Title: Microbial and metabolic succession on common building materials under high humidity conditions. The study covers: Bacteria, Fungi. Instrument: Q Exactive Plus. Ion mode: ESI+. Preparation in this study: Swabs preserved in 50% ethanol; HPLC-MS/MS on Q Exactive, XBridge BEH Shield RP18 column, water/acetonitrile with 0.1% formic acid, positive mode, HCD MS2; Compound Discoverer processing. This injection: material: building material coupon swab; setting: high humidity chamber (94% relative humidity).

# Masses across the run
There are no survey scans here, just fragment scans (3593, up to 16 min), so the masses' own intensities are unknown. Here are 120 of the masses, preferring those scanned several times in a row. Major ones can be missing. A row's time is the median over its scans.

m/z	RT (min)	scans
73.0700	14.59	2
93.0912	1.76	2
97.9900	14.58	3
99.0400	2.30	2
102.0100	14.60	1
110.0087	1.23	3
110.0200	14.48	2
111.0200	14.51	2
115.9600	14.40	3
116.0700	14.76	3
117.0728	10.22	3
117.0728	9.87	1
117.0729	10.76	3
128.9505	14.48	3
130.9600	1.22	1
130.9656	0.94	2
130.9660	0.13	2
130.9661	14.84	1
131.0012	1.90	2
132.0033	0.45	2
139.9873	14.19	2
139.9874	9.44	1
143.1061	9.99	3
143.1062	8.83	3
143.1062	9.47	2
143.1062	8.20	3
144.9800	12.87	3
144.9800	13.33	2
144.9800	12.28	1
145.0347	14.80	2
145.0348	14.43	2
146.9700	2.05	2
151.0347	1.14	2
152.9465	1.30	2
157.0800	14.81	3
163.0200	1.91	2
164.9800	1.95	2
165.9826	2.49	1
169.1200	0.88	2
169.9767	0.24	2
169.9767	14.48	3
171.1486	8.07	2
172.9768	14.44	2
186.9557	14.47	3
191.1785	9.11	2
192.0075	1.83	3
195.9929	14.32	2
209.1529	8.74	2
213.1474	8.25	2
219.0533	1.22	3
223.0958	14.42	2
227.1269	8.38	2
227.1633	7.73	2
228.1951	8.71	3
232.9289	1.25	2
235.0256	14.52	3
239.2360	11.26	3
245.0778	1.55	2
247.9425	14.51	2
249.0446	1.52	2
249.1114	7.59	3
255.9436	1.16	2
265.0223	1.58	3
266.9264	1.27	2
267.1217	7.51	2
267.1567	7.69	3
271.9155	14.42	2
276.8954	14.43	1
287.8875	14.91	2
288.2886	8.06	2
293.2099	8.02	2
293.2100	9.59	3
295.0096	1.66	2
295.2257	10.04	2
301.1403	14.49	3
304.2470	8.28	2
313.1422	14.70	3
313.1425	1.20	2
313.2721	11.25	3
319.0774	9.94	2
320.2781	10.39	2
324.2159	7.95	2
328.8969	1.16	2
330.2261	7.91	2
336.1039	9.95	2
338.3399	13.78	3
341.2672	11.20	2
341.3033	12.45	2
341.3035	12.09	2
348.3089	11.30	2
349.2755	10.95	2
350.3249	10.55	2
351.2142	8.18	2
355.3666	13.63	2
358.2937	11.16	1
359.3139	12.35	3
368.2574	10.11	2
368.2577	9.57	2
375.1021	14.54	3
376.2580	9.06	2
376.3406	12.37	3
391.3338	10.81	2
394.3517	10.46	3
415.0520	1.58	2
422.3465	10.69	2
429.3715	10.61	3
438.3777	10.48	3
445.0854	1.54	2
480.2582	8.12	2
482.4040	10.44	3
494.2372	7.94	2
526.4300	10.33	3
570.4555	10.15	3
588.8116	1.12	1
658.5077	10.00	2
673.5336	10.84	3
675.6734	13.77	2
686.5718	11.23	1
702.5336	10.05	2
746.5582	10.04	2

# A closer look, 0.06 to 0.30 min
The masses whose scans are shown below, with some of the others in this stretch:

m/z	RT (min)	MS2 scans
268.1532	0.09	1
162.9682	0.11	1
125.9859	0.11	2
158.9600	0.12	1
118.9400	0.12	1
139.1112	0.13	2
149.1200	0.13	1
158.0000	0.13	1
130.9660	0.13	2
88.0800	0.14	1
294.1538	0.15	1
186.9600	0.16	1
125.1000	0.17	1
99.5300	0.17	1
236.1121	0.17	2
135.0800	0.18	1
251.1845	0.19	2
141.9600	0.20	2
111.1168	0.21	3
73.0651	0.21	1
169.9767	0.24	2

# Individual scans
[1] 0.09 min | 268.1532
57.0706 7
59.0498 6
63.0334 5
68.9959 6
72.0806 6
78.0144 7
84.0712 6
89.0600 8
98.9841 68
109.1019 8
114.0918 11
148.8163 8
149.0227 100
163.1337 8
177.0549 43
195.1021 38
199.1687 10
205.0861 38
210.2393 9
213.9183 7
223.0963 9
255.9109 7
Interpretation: Ion C14H22NO4+, likely [M+NH4]+ of C14H18O4; structure open. Much of the strong signal is not assigned to this ion.

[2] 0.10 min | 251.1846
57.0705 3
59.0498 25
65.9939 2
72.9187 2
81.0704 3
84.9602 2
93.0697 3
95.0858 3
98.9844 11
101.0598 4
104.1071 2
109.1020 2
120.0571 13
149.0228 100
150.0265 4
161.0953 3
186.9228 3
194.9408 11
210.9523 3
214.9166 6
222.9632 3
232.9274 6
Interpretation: Tentative composition C12H27O5+. The call may need more than this one scan. Much of the strong signal is not assigned to this ion.

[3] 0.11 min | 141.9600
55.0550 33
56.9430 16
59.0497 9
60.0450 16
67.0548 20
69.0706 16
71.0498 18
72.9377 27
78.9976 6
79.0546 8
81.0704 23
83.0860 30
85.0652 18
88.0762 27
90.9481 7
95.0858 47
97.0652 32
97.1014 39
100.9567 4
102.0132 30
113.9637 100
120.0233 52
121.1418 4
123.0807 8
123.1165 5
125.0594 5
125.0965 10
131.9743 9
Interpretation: No annotation.

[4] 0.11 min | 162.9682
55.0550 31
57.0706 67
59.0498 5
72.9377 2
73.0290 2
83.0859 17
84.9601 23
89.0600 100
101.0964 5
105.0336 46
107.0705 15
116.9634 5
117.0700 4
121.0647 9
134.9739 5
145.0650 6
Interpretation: No confident match or formula.

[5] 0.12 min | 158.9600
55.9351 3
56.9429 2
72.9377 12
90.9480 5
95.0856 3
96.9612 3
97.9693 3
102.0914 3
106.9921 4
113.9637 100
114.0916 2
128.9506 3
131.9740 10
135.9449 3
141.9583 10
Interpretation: Reads as inorganic or metal-containing ion. Confidence 0.80.

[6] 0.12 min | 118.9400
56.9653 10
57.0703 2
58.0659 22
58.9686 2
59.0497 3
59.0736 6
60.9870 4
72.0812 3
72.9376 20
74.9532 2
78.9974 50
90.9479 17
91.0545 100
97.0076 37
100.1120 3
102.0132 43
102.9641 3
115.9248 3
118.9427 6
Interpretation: Not annotated.

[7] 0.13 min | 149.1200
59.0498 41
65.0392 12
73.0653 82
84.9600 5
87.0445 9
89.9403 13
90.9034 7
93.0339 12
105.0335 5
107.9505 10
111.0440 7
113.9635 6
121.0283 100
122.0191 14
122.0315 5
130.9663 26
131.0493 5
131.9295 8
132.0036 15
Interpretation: No annotation.

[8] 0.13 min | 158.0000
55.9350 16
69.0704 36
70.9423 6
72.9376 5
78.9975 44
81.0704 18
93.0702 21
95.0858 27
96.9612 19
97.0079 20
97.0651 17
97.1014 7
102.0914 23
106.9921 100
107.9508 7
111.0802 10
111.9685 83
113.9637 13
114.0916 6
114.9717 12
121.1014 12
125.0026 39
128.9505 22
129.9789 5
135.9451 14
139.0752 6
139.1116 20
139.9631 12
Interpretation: Unknown.

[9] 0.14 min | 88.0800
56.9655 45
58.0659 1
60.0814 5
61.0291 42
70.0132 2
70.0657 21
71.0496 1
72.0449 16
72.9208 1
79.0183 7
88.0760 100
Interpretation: Unknown.

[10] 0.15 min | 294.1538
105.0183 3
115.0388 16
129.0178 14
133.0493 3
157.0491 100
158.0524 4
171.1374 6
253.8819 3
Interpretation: [M+NH4]+ of C12H20O7, probably Triethyl citrate, CCOC(=O)CC(O)(CC(=O)OCC)C(=O)OCC. Confidence 0.88.
Fragment ions:
115.0388 C5H7O3+
129.0178 C5H5O4+
157.0491 C7H9O4+
171.1374 C10H19O2+
Ranked candidates for C12H20O7 [M+NH4]+:
Triethyl citrate, CCOC(=O)CC(O)(CC(=O)OCC)C(=O)OCC: 88%
none of these: 12%

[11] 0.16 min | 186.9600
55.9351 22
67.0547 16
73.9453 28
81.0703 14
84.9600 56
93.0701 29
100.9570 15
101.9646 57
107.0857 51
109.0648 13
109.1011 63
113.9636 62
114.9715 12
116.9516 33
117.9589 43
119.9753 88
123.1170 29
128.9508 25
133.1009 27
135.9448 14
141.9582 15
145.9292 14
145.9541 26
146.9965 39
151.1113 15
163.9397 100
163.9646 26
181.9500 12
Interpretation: Reads as inorganic or metal-containing ion. Confidence 0.80.

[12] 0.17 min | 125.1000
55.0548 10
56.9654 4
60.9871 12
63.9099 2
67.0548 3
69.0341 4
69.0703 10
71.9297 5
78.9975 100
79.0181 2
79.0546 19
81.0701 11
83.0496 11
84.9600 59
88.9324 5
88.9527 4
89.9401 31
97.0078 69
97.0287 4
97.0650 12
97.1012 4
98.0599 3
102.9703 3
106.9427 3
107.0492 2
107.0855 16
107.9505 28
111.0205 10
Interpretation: No confident match or formula.

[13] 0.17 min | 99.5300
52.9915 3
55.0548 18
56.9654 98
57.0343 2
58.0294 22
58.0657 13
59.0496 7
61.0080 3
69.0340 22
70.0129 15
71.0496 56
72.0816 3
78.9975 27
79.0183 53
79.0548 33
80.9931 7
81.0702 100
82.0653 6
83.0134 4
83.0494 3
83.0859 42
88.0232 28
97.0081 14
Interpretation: Unknown.

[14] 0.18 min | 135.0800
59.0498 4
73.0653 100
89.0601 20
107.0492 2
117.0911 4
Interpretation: Composition C9H11O+; not identified further.

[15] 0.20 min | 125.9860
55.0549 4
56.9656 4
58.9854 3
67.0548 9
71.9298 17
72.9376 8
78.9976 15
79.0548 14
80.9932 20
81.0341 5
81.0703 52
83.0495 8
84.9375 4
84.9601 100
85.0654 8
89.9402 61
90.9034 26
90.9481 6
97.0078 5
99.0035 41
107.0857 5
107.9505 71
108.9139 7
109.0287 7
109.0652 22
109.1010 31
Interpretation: Reads as inorganic or metal-containing ion. This scan alone may not settle the call. Confidence 0.77.

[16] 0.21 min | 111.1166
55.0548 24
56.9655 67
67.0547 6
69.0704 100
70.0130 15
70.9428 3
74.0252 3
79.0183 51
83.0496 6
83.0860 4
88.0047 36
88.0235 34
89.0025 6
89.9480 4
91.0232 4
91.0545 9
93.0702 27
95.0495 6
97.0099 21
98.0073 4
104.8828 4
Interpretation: Composition C8H15+; not identified further. This scan alone may not settle the call. Much of the strong signal is not assigned to this ion.

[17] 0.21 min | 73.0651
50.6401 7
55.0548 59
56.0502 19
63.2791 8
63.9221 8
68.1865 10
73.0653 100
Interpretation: Ion C4H9O+, likely [M+H]+ of C4H8O; structure open. This scan alone may not settle the call. Confidence 0.81.
Fragment ions:
55.0548 C4H7+
73.0653 C4H9O+ precursor
Ranked candidates for C4H8O [M+H]+:
2-methylpropanal, CC(C)C=O: 27%
Butanal, CCCC=O: 16%
Butanone, CCC(C)=O: 15%
none of these: 42%

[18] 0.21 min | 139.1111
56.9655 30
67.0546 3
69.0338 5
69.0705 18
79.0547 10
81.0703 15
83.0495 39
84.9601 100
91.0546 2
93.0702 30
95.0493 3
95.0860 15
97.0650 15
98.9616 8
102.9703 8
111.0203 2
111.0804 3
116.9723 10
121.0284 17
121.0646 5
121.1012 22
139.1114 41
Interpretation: Composition C9H15O+; not identified further. Confidence 1.00.
Fragment ions:
69.0338 C4H5O+
69.0705 C5H9+
79.0547 C6H7+
81.0703 C6H9+
83.0495 C5H7O+
93.0702 C7H9+
95.0860 C7H11+
97.0650 C6H9O+
121.1012 C9H13+
139.1114 C9H15O+ precursor
Ranked candidates for C9H14O [M+H]+:
Trans,cis-2,6-Nonadienal, CCC=CCCC=CC=O: 8%
7-methyloct-6-en-1-yn-3-ol, C#CC(O)CCC=C(C)C: 5%
CC(C)C1C=CC(=O)CC1: 5%
none of these: 82%

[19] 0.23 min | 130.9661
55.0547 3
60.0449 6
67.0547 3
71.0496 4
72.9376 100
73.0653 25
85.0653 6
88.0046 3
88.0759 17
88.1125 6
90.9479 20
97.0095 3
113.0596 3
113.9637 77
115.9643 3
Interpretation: Reads as iron adduct ion (FeC2H5NO2+). Confidence 0.97.

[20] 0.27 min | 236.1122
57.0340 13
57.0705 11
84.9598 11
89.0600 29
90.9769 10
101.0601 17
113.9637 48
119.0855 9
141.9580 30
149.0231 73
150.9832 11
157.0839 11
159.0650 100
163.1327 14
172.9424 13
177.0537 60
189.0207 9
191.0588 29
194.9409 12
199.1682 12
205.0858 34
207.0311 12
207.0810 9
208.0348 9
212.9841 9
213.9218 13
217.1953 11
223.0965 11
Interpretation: Ion C9H18NO6+, likely [M+NH4]+ of C9H14O6; structure open. Much of the strong signal is not assigned to this ion.

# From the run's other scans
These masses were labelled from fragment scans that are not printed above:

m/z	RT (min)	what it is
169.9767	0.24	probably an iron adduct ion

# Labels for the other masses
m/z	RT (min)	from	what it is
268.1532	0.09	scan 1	probably C14H18O4 [M+NH4]+ (the spectrum may be mixed)
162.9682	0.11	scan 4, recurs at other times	not assigned (perhaps background, or a peak's tail)
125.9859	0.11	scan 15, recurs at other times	probably an inorganic or metal-containing ion (perhaps background, or a peak's tail)
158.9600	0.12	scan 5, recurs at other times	probably an inorganic or metal-containing ion (perhaps background, or a peak's tail)
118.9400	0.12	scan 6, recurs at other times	not assigned (perhaps background, or a peak's tail)
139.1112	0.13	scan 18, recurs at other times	C9H15O+ (perhaps background, or a peak's tail)
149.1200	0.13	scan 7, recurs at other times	not assigned (perhaps background, or a peak's tail)
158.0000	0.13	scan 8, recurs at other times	not assigned (perhaps background, or a peak's tail)
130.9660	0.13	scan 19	probably an iron adduct ion
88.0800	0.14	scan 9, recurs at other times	not assigned (perhaps background, or a peak's tail)
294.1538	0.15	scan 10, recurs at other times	likely Triethyl citrate, C12H20O7 [M+NH4]+, usually a lab contaminant (perhaps background, or a peak's tail)
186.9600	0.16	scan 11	probably an inorganic or metal-containing ion
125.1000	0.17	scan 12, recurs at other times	not assigned (perhaps background, or a peak's tail)
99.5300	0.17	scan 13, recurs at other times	not assigned (perhaps background, or a peak's tail)
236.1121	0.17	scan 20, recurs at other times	probably C9H14O6 [M+NH4]+ (the spectrum may be mixed) (perhaps background, or a peak's tail)
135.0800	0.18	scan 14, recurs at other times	probably C9H11O+ (perhaps background, or a peak's tail)
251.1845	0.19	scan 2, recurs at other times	tentatively C12H27O5+ (the spectrum may be mixed) (perhaps background, or a peak's tail)
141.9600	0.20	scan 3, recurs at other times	not assigned (perhaps background, or a peak's tail)
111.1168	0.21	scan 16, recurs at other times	probably C8H15+ (the spectrum may be mixed) (perhaps background, or a peak's tail)
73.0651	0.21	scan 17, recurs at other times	probably C4H8O [M+H]+ (perhaps background, or a peak's tail)